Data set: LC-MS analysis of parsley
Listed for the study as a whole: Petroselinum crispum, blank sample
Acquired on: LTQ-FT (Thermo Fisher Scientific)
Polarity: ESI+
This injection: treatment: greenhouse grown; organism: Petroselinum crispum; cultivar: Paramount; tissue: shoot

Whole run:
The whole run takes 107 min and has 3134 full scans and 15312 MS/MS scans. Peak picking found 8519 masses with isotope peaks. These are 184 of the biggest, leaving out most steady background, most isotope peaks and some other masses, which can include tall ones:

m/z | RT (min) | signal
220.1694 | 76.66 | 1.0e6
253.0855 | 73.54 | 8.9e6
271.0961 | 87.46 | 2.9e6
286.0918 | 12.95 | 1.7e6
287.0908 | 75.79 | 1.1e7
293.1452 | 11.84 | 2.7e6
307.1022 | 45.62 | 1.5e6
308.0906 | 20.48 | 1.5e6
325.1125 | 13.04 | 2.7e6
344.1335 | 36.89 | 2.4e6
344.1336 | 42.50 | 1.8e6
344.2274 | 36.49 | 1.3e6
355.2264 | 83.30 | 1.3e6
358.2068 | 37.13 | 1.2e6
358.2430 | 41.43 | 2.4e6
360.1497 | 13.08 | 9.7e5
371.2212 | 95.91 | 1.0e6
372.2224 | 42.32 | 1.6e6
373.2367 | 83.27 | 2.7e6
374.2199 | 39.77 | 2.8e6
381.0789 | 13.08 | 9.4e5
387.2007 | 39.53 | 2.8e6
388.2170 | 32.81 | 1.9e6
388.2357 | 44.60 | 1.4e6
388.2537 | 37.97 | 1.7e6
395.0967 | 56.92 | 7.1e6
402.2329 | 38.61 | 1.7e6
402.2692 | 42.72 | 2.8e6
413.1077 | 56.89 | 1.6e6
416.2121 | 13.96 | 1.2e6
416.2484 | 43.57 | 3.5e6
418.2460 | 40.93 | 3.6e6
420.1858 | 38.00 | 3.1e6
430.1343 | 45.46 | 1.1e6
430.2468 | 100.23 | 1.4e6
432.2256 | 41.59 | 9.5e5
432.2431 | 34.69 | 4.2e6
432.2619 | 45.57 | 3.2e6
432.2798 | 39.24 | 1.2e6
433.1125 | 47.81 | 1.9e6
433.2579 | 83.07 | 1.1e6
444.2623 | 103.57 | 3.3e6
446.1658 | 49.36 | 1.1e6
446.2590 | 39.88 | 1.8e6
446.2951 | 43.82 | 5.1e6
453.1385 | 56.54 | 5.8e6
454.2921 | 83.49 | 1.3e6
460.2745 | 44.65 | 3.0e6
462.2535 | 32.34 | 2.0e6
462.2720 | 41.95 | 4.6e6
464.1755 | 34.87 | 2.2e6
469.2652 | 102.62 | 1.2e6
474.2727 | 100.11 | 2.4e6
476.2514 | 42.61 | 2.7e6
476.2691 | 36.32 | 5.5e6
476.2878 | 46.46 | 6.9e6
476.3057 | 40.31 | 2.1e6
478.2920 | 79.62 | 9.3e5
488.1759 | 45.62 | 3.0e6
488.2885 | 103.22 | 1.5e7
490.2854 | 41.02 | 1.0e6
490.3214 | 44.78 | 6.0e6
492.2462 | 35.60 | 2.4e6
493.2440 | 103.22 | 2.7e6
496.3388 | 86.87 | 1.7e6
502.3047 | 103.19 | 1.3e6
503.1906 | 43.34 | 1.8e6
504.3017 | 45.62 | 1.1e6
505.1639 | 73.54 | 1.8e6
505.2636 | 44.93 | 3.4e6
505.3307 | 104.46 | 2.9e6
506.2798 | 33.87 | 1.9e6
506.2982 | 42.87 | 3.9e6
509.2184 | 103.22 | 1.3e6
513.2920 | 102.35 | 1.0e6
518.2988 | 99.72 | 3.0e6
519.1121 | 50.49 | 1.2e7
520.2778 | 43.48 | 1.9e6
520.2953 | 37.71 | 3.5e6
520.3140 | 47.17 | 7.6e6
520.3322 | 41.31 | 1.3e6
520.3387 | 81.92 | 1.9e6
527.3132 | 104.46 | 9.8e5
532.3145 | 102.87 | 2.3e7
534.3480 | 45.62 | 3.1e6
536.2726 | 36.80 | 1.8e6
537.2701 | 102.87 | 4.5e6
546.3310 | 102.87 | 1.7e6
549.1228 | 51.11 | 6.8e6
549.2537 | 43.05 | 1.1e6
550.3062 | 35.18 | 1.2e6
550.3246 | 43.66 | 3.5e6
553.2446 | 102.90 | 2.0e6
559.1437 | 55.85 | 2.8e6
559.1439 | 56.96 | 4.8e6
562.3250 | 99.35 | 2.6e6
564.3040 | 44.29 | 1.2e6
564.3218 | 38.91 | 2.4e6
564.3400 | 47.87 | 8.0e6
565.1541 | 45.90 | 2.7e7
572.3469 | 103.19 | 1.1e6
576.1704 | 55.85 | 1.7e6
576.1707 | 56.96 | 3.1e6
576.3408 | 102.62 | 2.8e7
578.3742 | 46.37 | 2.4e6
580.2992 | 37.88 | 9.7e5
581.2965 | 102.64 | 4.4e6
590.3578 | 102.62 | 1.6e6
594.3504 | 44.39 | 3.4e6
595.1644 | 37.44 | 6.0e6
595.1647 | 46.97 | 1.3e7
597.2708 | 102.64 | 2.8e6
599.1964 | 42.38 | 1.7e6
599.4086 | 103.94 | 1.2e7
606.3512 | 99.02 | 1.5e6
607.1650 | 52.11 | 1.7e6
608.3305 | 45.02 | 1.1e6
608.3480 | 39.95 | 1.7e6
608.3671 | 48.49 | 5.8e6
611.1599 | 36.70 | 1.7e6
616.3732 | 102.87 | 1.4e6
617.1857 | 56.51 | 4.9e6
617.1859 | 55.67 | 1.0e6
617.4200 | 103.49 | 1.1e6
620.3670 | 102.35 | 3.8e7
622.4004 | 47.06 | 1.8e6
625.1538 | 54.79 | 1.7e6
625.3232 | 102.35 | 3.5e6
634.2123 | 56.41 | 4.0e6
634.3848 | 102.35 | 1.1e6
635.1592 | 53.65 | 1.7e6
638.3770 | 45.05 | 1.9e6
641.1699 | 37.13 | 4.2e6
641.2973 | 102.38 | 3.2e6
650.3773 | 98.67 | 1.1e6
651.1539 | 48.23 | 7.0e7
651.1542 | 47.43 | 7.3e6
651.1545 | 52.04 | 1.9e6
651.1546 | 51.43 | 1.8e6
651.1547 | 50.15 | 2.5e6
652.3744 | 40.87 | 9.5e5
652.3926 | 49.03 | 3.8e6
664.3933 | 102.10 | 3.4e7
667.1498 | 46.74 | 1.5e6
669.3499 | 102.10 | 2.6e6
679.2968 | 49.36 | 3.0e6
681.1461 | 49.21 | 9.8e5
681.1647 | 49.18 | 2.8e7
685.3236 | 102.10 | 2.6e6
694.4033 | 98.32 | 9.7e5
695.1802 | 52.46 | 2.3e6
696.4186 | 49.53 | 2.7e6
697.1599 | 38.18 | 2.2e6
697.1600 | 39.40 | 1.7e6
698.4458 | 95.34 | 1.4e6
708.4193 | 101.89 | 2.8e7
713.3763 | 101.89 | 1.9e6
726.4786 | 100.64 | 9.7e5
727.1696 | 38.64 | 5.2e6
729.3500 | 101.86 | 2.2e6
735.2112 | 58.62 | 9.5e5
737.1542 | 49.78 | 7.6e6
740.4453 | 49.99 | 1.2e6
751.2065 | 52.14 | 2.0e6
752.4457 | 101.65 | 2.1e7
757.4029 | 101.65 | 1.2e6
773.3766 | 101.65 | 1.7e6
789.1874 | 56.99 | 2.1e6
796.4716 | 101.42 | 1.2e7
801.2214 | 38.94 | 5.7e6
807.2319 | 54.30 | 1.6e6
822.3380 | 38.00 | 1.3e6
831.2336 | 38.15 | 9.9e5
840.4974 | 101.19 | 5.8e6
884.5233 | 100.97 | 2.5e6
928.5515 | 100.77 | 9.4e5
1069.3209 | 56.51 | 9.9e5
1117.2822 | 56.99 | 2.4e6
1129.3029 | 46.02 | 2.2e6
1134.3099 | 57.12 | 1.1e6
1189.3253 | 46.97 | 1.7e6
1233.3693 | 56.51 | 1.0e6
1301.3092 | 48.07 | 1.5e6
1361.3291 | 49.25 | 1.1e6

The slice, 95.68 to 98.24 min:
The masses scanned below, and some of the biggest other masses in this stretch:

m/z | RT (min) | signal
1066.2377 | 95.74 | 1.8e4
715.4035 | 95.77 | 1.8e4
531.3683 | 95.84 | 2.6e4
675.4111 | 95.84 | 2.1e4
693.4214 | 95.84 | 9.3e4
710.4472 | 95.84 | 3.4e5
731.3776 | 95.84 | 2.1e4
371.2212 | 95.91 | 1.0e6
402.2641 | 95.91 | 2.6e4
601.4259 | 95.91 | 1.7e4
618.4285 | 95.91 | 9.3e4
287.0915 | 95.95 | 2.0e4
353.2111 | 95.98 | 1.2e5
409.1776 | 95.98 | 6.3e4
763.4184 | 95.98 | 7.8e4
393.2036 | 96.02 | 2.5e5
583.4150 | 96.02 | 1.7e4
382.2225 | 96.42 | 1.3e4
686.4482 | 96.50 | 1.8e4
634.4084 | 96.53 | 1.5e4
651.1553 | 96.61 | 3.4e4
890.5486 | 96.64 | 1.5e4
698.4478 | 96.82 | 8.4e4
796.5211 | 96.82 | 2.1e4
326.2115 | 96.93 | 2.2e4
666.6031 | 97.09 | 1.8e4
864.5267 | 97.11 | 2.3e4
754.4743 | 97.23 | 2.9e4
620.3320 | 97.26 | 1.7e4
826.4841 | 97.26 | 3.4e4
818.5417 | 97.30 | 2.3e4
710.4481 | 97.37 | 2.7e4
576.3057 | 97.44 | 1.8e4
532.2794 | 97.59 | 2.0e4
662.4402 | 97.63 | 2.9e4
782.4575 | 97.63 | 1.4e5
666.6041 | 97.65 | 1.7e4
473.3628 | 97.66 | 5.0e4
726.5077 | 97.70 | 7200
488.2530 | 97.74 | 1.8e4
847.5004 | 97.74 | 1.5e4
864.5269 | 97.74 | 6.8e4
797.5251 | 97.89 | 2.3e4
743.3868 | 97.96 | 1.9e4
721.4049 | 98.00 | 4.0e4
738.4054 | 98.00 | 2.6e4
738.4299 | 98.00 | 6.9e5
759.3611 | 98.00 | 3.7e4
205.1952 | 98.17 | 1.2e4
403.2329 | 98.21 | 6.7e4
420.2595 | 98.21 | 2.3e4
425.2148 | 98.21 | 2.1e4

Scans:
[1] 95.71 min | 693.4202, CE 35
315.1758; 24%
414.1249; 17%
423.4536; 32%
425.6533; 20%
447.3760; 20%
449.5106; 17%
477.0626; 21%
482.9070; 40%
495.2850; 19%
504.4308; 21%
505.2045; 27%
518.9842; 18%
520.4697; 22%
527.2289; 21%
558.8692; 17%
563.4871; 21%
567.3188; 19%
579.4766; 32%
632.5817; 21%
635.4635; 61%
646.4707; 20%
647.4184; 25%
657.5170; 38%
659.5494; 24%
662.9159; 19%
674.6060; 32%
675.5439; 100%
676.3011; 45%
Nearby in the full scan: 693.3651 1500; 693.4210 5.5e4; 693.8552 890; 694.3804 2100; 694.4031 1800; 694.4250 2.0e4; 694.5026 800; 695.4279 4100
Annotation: Tentative composition C38H61O11+. Some main peaks are unassigned, so the spectrum may be mixed.

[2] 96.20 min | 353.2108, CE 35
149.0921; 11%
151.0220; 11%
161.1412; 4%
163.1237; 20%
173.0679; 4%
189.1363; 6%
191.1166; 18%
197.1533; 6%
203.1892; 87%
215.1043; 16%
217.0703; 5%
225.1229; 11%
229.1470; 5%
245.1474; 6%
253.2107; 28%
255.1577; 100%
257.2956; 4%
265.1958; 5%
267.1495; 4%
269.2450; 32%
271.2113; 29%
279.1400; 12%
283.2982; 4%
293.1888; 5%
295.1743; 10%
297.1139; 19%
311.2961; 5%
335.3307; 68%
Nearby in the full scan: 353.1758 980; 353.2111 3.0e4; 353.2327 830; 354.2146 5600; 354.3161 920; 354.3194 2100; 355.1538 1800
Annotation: Unassigned.

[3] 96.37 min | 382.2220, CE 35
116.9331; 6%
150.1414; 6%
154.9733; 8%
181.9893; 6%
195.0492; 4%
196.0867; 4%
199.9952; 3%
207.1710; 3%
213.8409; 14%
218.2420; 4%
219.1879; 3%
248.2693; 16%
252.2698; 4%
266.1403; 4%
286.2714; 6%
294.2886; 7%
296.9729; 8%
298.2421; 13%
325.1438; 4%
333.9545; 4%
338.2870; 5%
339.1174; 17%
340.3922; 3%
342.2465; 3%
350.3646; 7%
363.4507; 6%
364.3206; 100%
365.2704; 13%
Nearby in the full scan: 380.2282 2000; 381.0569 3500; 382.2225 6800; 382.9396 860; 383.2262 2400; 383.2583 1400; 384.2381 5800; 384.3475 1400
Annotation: Tentative composition C20H32NO6+. A better scan would help confirm this. Some main peaks are unassigned, so the spectrum may be mixed.

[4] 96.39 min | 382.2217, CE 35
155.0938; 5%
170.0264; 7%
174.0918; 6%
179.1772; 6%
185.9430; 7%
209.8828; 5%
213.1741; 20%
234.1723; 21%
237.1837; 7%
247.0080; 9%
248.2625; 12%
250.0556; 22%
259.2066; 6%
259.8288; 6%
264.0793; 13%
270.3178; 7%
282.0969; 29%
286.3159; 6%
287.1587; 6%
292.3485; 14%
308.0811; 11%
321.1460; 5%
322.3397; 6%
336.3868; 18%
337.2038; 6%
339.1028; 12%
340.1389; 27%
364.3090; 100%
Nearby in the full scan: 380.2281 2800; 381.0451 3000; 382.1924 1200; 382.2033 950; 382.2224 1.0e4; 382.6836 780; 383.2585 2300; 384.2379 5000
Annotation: Tentative composition C20H32NO6+. A better scan would help confirm this. Some main peaks are unassigned, so the spectrum may be mixed.

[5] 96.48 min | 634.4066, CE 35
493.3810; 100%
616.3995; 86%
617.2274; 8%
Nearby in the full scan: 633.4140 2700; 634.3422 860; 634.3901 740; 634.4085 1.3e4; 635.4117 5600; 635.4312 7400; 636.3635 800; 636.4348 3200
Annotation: Ranked ion formulas (unconfirmed): C32H61NO9P+, score 0.87; C37H57NNaO6+, score 0.12. If right, neutral C32H60NO9P, [M+H]+. Assuming C32H61NO9P+: fragment formulas: 616.3995 C32H59NO8P+, 493.3810 C30H54O3P+.

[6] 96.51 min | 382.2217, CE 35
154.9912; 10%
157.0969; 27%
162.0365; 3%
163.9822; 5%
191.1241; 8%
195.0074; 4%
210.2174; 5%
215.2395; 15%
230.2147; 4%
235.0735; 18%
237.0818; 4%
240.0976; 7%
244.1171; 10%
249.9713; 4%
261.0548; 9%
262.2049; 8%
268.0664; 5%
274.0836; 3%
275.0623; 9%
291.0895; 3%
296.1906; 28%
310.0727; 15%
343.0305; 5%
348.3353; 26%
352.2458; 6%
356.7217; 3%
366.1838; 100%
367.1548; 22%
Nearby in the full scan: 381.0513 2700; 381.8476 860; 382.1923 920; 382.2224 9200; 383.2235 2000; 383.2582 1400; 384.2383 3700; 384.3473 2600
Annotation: Tentative composition C20H32NO6+. A better scan would help confirm this. Some main peaks are unassigned, so the spectrum may be mixed.

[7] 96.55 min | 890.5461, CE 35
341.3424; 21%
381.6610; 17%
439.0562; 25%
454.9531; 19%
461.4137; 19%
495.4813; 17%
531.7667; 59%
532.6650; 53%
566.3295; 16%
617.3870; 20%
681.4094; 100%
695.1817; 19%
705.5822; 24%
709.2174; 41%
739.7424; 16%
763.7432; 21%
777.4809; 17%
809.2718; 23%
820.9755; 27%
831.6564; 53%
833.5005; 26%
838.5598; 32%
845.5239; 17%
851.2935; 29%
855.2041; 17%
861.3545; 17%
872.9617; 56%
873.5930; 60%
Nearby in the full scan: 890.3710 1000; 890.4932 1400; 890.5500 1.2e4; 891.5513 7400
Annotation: Tentative composition C45H80NO16+. Some main peaks are unassigned, so the spectrum may be mixed.

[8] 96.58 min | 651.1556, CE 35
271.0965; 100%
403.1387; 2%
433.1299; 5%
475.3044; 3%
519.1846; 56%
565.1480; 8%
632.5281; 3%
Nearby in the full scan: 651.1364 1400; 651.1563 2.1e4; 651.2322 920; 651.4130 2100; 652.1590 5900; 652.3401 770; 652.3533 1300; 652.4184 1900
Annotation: Best formula C29H30O17 as [M+H]+; not identified further.
Annotated peaks:
- 271.0965 = C16H15O4+
- 433.1299 = C25H21O7+
- 519.1846 = C26H31O11+

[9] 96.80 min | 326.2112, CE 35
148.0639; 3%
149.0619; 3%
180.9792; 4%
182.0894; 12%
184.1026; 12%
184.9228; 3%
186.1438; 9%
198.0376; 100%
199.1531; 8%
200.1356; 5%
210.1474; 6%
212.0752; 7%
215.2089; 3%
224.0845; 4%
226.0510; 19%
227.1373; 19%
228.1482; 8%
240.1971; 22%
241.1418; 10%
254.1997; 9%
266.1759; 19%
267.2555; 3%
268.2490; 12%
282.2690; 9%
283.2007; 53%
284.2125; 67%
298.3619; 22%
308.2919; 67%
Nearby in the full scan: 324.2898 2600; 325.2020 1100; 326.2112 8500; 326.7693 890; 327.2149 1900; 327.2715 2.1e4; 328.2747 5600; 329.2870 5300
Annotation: Tentative composition C21H28NO2+. Some main peaks are unassigned, so the spectrum may be mixed.

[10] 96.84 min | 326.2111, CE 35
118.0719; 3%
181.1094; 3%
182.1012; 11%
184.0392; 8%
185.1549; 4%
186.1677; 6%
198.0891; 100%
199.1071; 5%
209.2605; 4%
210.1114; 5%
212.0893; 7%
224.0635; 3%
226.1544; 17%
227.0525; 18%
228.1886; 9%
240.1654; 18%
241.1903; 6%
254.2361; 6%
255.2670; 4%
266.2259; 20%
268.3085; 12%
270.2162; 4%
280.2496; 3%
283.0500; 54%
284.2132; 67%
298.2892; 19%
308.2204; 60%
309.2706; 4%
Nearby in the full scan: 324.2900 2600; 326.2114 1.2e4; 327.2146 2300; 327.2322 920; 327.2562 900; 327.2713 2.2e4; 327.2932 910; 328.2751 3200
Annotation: Tentative composition C21H28NO2+. A better scan would help confirm this. Some main peaks are unassigned, so the spectrum may be mixed.

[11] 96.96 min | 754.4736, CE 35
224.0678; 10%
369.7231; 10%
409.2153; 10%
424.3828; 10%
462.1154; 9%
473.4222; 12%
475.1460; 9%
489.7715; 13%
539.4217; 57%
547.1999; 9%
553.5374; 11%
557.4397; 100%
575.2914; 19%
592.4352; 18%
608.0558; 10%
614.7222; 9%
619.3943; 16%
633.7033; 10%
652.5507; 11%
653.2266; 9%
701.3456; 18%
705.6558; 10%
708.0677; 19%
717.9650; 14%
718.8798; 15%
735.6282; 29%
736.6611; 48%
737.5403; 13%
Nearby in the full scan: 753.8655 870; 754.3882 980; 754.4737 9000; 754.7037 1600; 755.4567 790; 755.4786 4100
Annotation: Tentative composition C40H68NO12+.

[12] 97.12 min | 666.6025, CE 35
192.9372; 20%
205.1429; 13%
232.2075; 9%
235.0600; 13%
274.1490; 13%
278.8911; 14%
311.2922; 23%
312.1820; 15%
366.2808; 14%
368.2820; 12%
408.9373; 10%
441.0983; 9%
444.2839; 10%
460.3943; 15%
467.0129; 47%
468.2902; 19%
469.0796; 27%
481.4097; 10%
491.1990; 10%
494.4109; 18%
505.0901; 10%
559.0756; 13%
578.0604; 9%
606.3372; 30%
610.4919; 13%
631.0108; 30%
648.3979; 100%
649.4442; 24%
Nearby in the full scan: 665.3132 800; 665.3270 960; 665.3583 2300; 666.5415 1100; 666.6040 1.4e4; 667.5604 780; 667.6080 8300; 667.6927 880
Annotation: Tentative composition C41H80NO5+. Some main peaks are unassigned, so the spectrum may be mixed.

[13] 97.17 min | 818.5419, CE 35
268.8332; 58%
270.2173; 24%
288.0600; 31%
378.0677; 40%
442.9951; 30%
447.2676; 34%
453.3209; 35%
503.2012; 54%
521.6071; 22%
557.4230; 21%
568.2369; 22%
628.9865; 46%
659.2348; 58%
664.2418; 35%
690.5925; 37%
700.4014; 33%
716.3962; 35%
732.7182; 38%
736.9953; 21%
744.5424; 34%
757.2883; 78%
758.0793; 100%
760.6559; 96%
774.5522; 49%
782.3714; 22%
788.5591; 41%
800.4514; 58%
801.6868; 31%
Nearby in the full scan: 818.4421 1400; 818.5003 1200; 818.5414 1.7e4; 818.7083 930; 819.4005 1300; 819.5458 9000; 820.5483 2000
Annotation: Neutral losses: CO2 to 774.5522, C2H2O3 to 744.5424.

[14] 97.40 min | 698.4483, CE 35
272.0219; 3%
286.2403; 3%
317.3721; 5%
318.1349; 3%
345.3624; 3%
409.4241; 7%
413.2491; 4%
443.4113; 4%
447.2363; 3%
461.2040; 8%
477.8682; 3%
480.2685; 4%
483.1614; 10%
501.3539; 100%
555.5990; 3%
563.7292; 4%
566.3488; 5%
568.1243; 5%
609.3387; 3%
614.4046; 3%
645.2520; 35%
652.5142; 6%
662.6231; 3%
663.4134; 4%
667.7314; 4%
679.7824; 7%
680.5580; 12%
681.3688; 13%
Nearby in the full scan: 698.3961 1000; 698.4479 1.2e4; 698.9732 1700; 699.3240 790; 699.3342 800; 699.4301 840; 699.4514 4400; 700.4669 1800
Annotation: Tentative composition C37H64NO11+.

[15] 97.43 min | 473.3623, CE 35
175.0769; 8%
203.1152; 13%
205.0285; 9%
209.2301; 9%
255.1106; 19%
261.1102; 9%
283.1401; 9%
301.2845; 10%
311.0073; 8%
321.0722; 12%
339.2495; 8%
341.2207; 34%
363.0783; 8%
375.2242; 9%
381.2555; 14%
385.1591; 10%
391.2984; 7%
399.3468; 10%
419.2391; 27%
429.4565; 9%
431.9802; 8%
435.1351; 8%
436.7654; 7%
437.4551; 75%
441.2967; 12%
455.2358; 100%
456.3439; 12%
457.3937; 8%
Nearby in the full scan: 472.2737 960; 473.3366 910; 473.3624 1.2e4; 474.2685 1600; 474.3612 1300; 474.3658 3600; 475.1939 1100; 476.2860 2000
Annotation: Tentative composition C30H49O4+. Some main peaks are unassigned, so the spectrum may be mixed.

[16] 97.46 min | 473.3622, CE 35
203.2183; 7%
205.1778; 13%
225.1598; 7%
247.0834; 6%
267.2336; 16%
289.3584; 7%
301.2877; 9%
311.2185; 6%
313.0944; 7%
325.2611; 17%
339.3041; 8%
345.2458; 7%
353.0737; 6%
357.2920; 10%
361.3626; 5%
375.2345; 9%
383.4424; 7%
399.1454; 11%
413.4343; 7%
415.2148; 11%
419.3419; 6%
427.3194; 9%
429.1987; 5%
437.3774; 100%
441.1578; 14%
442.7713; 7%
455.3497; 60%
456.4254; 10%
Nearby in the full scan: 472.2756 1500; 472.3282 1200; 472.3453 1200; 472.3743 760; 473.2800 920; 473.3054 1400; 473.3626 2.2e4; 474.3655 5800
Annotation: Tentative composition C30H49O4+. Some main peaks are unassigned, so the spectrum may be mixed.

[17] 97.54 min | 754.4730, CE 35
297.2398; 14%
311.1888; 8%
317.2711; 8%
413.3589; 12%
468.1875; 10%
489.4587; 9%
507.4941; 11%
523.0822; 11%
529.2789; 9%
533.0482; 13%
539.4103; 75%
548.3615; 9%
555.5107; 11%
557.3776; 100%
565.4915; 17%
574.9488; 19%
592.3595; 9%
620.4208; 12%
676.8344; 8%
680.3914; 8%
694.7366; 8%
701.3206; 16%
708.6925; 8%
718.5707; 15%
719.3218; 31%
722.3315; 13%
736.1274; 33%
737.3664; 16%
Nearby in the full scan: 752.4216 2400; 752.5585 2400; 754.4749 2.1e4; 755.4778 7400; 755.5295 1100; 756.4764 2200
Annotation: Tentative composition C40H68NO12+.

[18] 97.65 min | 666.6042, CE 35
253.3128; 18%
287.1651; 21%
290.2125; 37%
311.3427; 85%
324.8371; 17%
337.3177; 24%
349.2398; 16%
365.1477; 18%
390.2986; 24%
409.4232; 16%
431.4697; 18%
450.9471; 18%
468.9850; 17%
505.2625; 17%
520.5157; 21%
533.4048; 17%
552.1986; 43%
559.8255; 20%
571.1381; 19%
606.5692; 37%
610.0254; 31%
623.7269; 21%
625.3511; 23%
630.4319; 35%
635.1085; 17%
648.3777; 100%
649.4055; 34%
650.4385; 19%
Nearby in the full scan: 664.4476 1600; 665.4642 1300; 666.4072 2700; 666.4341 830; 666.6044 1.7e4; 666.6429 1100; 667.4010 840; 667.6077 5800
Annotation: Tentative composition C41H80NO5+. A better scan would help confirm this. Some main peaks are unassigned, so the spectrum may be mixed.

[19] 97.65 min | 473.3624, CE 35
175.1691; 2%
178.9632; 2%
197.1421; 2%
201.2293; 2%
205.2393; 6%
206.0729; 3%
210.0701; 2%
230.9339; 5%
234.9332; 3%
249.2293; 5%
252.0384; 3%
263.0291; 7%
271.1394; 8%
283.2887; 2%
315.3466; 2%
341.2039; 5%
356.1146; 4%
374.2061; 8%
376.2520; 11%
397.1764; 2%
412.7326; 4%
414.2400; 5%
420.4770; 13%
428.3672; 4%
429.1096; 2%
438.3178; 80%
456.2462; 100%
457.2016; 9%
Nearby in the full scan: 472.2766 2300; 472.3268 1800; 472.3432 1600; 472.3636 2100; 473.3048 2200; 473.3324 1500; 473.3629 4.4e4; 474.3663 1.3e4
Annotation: Tentative composition C30H49O4+. Some main peaks are unassigned, so the spectrum may be mixed.

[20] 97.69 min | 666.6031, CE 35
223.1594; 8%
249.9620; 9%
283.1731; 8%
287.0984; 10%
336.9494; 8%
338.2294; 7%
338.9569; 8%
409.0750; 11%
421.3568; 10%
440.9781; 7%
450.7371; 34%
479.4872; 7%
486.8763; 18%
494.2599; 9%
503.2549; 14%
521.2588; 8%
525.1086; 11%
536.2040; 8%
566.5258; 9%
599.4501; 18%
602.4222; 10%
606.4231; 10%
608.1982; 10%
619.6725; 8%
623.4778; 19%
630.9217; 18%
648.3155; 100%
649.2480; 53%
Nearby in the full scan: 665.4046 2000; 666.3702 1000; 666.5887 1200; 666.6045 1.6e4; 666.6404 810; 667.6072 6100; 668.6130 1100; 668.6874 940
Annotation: Tentative composition C41H80NO5+. A better scan would help confirm this. Some main peaks are unassigned, so the spectrum may be mixed.

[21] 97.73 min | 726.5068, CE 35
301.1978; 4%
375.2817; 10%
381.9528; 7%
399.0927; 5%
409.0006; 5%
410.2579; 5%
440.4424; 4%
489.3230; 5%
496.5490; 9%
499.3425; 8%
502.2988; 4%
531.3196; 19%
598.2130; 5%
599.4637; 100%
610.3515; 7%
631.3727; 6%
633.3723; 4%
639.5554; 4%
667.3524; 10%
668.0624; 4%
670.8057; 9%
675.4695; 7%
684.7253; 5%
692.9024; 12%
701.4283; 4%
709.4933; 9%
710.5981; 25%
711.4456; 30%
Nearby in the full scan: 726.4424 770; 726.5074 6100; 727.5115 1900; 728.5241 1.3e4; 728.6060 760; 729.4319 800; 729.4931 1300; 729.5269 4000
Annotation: Ranked ion formulas (unconfirmed): C40H73NO8P+, score 0.17.

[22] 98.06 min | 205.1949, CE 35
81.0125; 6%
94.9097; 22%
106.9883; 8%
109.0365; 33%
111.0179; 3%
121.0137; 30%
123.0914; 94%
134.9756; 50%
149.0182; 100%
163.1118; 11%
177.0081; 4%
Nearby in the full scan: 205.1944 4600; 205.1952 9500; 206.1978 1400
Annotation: No annotation.

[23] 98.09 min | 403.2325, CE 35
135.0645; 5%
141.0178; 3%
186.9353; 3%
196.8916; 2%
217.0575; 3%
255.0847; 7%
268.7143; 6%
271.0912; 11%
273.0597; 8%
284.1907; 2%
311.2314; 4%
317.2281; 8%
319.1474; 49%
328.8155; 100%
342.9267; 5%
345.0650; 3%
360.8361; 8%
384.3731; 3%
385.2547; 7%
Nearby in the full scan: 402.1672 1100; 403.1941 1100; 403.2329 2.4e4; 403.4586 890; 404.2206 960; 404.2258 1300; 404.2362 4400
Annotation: Tentative composition C20H35O8+. Some main peaks are unassigned, so the spectrum may be mixed.

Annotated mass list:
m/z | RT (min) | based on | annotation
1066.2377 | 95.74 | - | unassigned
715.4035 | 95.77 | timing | probably [M+Na]+ of the molecule that gives 693.4214 (tentatively C38H60O11)
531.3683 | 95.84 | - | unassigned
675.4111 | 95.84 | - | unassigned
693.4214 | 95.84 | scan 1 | tentatively C38H61O11+ (the spectrum may be mixed), which with 715.4035, 710.4472 and 731.3776 fits [M+H]+ of C38H60O11
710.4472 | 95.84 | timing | probably [M+NH4]+ of the molecule that gives 693.4214 (tentatively C38H60O11)
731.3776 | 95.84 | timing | probably [M+K]+ of the molecule that gives 693.4214 (tentatively C38H60O11)
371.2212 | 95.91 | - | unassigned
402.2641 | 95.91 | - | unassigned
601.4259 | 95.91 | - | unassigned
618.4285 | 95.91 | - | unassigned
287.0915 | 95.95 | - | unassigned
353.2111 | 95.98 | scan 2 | unassigned
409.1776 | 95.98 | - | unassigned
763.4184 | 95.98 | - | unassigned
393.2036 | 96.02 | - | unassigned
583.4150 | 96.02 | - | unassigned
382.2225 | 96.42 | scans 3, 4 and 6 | tentatively C20H32NO6+ (the spectrum may be mixed)
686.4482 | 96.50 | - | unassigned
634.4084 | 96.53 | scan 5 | unassigned
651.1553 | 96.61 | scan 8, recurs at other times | probably C29H30O17 [M+H]+ (perhaps background, or a peak's tail)
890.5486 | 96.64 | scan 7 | tentatively C45H80NO16+ (the spectrum may be mixed)
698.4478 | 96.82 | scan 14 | tentatively C37H64NO11+
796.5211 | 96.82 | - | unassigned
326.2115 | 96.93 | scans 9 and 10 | tentatively C21H28NO2+ (the spectrum may be mixed)
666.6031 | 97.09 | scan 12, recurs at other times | tentatively C41H80NO5+ (the spectrum may be mixed) (perhaps background, or a peak's tail)
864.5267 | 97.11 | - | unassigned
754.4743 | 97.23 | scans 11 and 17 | tentatively C40H68NO12+
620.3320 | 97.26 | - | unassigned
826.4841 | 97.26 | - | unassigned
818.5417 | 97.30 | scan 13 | unassigned
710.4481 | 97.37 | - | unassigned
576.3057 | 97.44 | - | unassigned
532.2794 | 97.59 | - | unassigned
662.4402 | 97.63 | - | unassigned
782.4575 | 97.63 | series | likely a PEG-type polymer or detergent, in a series 44.026 Da apart in neutral mass
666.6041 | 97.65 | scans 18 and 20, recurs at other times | tentatively C41H80NO5+ (the spectrum may be mixed) (perhaps background, or a peak's tail)
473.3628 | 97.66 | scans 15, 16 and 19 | tentatively C30H49O4+ (the spectrum may be mixed)
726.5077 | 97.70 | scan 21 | unassigned
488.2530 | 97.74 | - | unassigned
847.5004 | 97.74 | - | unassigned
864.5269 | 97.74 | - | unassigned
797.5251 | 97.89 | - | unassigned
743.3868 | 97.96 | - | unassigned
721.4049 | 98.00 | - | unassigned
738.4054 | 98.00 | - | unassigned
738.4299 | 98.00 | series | likely a PEG-type polymer or detergent, in a series 44.026 Da apart in neutral mass
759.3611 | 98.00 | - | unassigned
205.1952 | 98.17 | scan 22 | unassigned
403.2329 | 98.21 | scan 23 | tentatively C20H35O8+ (the spectrum may be mixed), which with 425.2148 and 420.2595 fits [M+H]+ of C20H34O8
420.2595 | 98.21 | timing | probably [M+NH4]+ of the molecule that gives 403.2329 (tentatively C20H34O8)
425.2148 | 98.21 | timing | probably [M+Na]+ of the molecule that gives 403.2329 (tentatively C20H34O8)

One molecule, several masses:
- At 95.84 min, 4 masses probably come from one molecule, C38H60O11: 693.4214 [M+H]+, 715.4035 [M+Na]+, 710.4472 [M+NH4]+ and 731.3776 [M+K]+.
- At 98.21 min, 3 masses probably come from one molecule, C20H34O8: 403.2329 [M+H]+, 425.2148 [M+Na]+ and 420.2595 [M+NH4]+.